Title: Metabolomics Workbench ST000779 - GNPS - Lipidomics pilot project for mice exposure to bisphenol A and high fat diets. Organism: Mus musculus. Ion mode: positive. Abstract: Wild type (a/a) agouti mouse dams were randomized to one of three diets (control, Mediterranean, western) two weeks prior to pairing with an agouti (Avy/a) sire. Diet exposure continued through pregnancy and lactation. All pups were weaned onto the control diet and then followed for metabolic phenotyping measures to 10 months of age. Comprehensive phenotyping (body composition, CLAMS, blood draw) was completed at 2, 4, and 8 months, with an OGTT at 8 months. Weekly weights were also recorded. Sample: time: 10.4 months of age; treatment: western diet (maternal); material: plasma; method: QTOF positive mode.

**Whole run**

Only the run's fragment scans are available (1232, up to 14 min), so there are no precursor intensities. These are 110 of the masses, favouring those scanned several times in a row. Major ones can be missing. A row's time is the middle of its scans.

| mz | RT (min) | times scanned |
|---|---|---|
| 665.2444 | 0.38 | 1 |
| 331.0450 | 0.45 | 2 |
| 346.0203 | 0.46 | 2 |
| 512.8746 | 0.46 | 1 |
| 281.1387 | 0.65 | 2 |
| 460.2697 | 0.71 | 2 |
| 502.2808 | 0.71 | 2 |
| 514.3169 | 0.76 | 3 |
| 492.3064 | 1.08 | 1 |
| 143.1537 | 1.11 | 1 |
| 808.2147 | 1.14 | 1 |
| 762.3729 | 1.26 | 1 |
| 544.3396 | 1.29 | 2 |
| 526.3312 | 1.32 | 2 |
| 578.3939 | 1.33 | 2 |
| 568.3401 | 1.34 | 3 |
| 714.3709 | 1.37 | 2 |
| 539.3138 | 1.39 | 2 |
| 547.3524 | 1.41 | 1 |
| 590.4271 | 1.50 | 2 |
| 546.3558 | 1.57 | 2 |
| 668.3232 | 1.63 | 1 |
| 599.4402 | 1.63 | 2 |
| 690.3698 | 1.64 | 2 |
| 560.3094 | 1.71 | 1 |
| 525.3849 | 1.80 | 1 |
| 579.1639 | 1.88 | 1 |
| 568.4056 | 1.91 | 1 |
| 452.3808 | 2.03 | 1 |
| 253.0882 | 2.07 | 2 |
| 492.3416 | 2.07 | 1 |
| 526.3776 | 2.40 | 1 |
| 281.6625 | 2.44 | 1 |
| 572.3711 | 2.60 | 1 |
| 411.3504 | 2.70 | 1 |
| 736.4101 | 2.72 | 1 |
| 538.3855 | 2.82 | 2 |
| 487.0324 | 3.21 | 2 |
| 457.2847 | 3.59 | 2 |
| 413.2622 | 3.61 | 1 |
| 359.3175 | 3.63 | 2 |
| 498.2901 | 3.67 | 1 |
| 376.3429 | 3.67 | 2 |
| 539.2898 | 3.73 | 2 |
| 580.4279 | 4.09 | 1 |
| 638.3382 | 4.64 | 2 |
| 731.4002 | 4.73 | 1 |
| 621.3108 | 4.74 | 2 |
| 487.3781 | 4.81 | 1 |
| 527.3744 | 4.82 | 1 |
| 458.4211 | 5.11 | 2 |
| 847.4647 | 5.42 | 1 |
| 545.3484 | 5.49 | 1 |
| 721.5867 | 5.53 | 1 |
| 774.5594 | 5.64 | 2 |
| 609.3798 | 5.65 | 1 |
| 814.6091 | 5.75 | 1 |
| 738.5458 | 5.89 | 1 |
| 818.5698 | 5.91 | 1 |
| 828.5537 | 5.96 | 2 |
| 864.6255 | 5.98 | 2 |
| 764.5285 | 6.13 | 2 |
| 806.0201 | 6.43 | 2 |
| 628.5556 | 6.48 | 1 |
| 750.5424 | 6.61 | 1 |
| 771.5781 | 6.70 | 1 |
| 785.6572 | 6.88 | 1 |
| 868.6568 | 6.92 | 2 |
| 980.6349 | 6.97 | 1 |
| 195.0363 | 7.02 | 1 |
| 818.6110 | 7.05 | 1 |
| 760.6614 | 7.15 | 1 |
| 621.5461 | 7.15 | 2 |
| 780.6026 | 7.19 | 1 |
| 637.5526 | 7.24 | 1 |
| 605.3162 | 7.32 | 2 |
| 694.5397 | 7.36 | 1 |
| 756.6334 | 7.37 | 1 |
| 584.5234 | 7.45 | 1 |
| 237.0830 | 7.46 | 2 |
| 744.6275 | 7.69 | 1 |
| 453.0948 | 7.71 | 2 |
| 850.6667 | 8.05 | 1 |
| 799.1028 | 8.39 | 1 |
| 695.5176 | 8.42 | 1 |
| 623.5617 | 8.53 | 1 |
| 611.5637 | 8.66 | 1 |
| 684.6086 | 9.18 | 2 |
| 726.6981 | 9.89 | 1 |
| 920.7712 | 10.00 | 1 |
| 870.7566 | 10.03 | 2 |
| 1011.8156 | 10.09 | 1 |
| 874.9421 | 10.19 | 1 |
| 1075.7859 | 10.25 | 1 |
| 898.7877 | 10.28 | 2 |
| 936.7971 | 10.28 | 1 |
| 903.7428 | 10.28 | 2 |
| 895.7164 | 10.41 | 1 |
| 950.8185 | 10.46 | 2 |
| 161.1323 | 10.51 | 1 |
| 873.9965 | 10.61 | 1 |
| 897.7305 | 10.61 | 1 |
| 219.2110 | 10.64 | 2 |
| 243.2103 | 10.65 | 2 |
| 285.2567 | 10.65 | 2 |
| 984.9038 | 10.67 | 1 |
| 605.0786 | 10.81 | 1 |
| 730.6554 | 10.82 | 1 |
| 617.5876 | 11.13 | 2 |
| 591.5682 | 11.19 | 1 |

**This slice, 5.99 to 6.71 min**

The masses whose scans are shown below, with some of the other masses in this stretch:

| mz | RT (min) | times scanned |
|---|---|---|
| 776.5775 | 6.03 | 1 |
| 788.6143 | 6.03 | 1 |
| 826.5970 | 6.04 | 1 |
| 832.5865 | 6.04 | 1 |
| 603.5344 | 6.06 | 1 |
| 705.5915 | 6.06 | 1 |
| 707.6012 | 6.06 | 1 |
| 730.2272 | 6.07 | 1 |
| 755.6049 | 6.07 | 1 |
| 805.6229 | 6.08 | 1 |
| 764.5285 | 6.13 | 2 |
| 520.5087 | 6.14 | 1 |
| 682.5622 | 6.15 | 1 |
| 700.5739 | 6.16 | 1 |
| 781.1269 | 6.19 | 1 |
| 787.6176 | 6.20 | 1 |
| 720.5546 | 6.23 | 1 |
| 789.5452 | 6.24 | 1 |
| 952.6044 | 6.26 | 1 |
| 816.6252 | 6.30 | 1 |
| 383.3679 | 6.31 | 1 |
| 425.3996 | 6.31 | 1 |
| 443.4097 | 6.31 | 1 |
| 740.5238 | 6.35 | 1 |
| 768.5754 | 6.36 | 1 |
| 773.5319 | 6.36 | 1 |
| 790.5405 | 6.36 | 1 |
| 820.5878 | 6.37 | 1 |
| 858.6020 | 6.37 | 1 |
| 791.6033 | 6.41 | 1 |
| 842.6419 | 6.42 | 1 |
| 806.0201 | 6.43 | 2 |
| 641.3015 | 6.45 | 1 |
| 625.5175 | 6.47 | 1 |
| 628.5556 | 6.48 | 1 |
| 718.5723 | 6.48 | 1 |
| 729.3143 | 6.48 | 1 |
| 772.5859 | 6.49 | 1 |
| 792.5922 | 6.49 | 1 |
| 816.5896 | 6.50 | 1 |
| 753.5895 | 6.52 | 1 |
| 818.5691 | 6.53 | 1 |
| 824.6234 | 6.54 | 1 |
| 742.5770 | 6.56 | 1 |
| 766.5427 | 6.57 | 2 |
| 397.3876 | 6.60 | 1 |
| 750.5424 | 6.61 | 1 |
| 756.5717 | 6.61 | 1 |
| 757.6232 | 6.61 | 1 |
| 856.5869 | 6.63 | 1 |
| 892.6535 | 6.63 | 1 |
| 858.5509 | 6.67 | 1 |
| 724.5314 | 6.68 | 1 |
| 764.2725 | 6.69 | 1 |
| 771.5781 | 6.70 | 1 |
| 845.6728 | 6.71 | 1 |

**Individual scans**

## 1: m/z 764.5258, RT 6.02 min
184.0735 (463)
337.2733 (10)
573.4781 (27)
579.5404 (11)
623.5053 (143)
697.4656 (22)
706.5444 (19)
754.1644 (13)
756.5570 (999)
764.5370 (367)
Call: Ion formula C43H75NO8P+; adduct and structure open. Some main peaks are unassigned, so the spectrum may be mixed.

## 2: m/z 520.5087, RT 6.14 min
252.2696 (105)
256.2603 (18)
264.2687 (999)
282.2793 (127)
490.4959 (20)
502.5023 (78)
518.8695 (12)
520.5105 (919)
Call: Ion formula C34H66NO2+; adduct and structure open. Estimated probability 1.00. Likely class: Sphingolipids.
Assigned peaks: 520.5105: precursor | 502.5023: C34H64NO+ loss of H2O | 282.2793: C18H36NO+ | 264.2687: C18H34N+ | 252.2696: C17H34N+

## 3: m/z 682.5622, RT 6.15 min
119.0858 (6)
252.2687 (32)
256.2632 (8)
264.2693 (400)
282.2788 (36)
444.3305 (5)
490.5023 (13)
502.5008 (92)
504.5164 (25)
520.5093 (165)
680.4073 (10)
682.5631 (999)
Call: Ion formula C40H76NO7+; adduct and structure open. Estimated probability 1.00.
Assigned peaks: 682.5631: precursor | 520.5093: C34H66NO2+ | 504.5164: C34H66NO+ | 502.5008: C34H64NO+ | 282.2788: C18H36NO+ | 264.2693: C18H34N+ | 252.2687: C17H34N+

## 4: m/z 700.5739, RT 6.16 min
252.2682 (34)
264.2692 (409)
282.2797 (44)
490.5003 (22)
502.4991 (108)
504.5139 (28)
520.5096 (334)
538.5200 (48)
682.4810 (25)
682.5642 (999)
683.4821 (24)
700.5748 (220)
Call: Fragments are those of a hexosylceramide. Mass fits HexCer 18:1;O2/16:0, C40H77NO8, as [M+H]+. Double-bond positions are not determined.
Assigned peaks: 700.5748: precursor | 682.5642: C40H76NO7+ loss of H2O | 538.5200: C34H68NO3+ | 520.5096: C34H66NO2+ | 502.4991: C34H64NO+ | 282.2797: C18H36NO+ | 264.2692: C18H34N+

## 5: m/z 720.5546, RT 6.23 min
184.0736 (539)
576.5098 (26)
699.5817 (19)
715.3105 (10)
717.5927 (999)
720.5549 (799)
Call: PC 31:0, C39H78NO8P, [M+H]+; phosphatidylcholine by its class-specific fragments.
Assigned peaks: 720.5549: precursor | 184.0736: C5H15NO4P+

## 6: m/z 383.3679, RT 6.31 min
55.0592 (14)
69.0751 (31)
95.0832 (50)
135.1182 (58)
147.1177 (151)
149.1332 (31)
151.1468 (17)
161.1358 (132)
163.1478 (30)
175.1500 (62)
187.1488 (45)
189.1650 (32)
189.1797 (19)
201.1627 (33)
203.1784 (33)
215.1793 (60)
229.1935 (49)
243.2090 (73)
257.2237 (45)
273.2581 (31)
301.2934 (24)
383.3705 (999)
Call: Tentative composition C28H47+. A better scan would help confirm this.

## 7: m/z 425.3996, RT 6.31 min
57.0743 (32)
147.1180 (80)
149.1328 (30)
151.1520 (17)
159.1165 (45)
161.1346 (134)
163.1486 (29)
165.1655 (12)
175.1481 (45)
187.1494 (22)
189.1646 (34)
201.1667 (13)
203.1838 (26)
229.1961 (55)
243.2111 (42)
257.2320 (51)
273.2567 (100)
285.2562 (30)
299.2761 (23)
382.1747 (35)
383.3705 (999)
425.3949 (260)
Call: Tentative composition C27H53O3+. This ion alone may not settle the call. Some main peaks are unassigned, so the spectrum may be mixed.

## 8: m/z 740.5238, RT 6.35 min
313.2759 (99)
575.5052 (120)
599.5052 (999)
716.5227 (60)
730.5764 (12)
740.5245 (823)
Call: Level 3: PE 36:4 | C41H74NO8P | [M+H]+.
Assigned peaks: 740.5245: precursor | 599.5052: C39H67O4+ | 575.5052: C37H67O4+ | 313.2759: C19H37O3+

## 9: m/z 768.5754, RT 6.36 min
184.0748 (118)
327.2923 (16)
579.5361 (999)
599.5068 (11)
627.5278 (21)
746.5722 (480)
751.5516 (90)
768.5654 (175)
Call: Lipid: PG 34:0 (C40H79O10P, [M+NH4]+).
Assigned peaks: 751.5516: C40H80O10P+ loss of NH3 | 579.5361: C37H71O4+

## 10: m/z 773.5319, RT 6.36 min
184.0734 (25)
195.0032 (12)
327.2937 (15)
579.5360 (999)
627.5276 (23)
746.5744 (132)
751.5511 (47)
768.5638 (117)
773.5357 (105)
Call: Elutes with scan 9, and together they fit one molecule, C40H79O10P, as [M+NH4]+ there and [M+Na]+ here. So this ion is probably C40H79NaO10P+.

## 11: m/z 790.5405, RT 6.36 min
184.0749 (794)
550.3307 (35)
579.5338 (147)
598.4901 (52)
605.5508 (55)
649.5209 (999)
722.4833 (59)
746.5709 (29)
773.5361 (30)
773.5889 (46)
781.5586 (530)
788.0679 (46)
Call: Tentative composition C45H77NO8P+. Estimated probability 0.83.
Assigned peaks: 649.5209: C43H69O4+ | 605.5508: C39H73O4+ | 579.5338: C37H71O4+ | 184.0749: C5H15NO4P+

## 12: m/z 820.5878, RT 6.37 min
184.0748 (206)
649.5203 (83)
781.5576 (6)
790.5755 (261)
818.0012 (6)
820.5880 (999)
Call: Ion formula C47H83NO8P+; adduct and structure open. Estimated probability 0.90.
Assigned peaks: 820.5880: precursor | 790.5755: C46H81NO7P+ loss of CH2O | 184.0748: C5H15NO4P+

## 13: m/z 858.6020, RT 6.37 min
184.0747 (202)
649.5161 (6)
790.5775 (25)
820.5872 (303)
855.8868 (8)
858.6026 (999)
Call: Lipid: PC 42:8 (C50H84NO8P, [M+H]+).
Assigned peaks: 858.6026: precursor | 820.5872: C47H83NO8P+ loss of C3H2 | 790.5775: C46H81NO7P+ loss of C4H4O | 184.0747: C5H15NO4P+

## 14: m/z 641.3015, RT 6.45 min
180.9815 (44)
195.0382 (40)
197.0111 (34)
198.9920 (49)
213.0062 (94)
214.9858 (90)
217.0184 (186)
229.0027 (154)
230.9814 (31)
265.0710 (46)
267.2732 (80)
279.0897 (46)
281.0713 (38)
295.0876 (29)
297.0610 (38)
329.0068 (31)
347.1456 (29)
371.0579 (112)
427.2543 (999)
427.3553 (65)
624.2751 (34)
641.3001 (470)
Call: Ranked ion formulas (unconfirmed): C33H45N4O7S+ 0.11.

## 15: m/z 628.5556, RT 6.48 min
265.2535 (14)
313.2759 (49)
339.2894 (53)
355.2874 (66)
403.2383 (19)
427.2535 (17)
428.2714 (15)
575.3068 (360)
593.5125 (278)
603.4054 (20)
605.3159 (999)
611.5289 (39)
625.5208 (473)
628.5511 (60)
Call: Tentative composition C37H74NO6+. A better scan would help confirm this. Some main peaks are unassigned, so the spectrum may be mixed.

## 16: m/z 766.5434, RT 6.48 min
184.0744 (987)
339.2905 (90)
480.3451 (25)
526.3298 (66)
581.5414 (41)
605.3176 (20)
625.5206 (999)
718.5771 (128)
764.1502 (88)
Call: Ion formula C43H77NO8P+; adduct and structure open. Estimated probability 1.00.
Assigned peaks: 625.5206: C41H69O4+ | 526.3298: C28H49NO6P+ | 339.2905: C21H39O3+ | 184.0744: C5H15NO4P+

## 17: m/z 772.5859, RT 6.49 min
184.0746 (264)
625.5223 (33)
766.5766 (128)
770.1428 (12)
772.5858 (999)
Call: C43H83NO8P+; most likely C43H82NO8P as [M+H]+. No structure assigned. Estimated probability 0.88. Likely class: Glycerophospholipids.
Assigned peaks: 772.5858: precursor | 184.0746: C5H15NO4P+

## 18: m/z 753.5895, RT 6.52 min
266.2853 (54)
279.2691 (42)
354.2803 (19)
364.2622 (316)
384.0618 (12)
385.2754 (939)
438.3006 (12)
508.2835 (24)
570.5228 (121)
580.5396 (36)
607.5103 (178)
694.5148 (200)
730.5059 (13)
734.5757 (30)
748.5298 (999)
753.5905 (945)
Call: Tentative composition C41H83N2NaO6P+. Estimated probability 0.65.
Assigned peaks: 753.5905: precursor | 694.5148: C38H74NNaO6P+ loss of C3H9N | 279.2691: C19H35O+ | 266.2853: C18H36N+

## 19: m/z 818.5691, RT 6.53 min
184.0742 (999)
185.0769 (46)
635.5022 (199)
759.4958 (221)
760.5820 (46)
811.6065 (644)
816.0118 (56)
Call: Tentative composition C45H82NNaO8P+. Estimated probability 0.61.
Assigned peaks: 759.4958: C42H73NaO8P+ loss of C3H9N

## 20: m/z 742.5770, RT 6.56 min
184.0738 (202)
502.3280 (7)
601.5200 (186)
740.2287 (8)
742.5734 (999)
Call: C42H81NO7P+; most likely C42H80NO7P as [M+H]+. No structure assigned. Estimated probability 0.81. Likely class: Glycerophospholipids.
Assigned peaks: 742.5734: precursor | 601.5200: C39H69O4+ | 184.0738: C5H15NO4P+

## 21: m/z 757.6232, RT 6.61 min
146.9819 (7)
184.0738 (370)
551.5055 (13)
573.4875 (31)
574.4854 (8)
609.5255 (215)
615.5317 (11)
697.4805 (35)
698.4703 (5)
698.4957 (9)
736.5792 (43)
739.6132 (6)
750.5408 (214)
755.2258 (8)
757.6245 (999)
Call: Fragments are those of a sphingomyelin. Mass fits SM 38:2;O2, C43H85N2O6P, as [M+H]+.
Assigned peaks: 757.6245: precursor | 184.0738: C5H15NO4P+

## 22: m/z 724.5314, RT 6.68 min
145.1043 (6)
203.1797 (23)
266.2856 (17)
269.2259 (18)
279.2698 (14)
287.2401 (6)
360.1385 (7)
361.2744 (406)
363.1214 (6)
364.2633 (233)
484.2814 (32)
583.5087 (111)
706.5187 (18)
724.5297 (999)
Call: Ion formula C41H75NO7P+; adduct and structure open. Estimated probability 1.00. Likely class: Glycerophospholipids.
Assigned peaks: 724.5297: precursor | 706.5187: C41H73NO6P+ loss of H2O | 583.5087: C39H67O3+ | 484.2814: C25H43NO6P+ | 361.2744: C23H37O3+ | 269.2259: C20H29+ | 266.2856: C18H36N+ | 203.1797: C15H23+

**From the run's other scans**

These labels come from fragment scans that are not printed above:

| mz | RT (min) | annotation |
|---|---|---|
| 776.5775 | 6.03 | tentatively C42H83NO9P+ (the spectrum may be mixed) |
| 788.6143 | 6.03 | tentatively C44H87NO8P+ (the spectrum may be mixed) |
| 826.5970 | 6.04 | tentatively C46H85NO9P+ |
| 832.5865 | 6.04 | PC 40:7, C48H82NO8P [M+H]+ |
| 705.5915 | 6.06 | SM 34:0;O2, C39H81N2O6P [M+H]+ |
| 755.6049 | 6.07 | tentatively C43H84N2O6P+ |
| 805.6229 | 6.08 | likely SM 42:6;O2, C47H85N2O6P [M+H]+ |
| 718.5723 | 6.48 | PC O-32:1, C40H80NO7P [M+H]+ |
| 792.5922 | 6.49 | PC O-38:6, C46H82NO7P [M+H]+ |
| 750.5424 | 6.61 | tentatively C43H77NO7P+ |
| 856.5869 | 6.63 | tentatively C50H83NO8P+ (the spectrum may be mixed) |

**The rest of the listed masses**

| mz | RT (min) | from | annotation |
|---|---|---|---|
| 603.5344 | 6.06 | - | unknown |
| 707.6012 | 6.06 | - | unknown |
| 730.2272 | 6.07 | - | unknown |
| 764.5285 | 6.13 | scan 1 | probably C43H75NO8P+ (the spectrum may be mixed) |
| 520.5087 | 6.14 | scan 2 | C34H66NO2+ |
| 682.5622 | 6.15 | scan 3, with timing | probably [M+H-H2O]+ of the molecule that gives 700.5739 (HexCer 18:1;O2/16:0) |
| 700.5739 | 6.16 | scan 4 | HexCer 18:1;O2/16:0, C40H77NO8 [M+H]+ |
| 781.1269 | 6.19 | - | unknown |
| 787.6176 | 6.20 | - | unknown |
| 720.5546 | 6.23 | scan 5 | PC 31:0, C39H78NO8P [M+H]+ |
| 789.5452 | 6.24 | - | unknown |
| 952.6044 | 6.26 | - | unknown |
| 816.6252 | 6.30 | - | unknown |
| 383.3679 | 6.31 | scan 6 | tentatively C28H47+ |
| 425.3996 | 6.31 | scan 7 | tentatively C27H53O3+ (the spectrum may be mixed) |
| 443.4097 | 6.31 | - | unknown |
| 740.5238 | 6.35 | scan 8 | PE 36:4, C41H74NO8P [M+H]+ |
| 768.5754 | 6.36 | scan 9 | PG 34:0 or its isomer BMP, C40H79O10P [M+NH4]+ |
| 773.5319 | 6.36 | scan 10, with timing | probably [M+Na]+ of the molecule that gives 768.5754 (PG 34:0 or its isomer BMP) |
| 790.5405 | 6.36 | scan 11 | tentatively C45H77NO8P+ |
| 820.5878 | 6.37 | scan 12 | C47H83NO8P+ |
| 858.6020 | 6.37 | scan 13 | PC 42:8, C50H84NO8P [M+H]+ |
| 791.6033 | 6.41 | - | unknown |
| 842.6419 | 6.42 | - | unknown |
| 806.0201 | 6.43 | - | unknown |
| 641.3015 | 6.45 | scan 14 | unknown |
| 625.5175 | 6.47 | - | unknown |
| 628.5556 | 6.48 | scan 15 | tentatively C37H74NO6+ (the spectrum may be mixed) |
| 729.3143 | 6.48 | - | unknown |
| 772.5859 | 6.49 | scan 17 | probably C43H82NO8P [M+H]+ |
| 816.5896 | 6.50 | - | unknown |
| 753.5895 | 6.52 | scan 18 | tentatively C41H83N2NaO6P+ |
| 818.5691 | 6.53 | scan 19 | tentatively C45H82NNaO8P+ |
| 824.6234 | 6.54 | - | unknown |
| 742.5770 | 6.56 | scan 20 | probably C42H80NO7P [M+H]+ |
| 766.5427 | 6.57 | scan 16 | C43H77NO8P+ |
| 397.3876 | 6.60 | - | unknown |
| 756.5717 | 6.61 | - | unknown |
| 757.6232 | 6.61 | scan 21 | SM 38:2;O2, C43H85N2O6P [M+H]+ |
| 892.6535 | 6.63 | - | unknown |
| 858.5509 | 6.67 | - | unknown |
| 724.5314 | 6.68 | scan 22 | C41H75NO7P+ |
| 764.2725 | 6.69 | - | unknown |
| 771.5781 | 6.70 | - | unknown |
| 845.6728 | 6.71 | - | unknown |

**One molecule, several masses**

- At 6.16 min, 2 masses probably come from one molecule, HexCer 18:1;O2/16:0 (C40H77NO8): 700.5739 [M+H]+ and 682.5622 [M+H-H2O]+.
- At 6.36 min, 2 masses probably come from one molecule, PG 34:0 or its isomer BMP (C40H79O10P): 768.5754 [M+NH4]+ and 773.5319 [M+Na]+.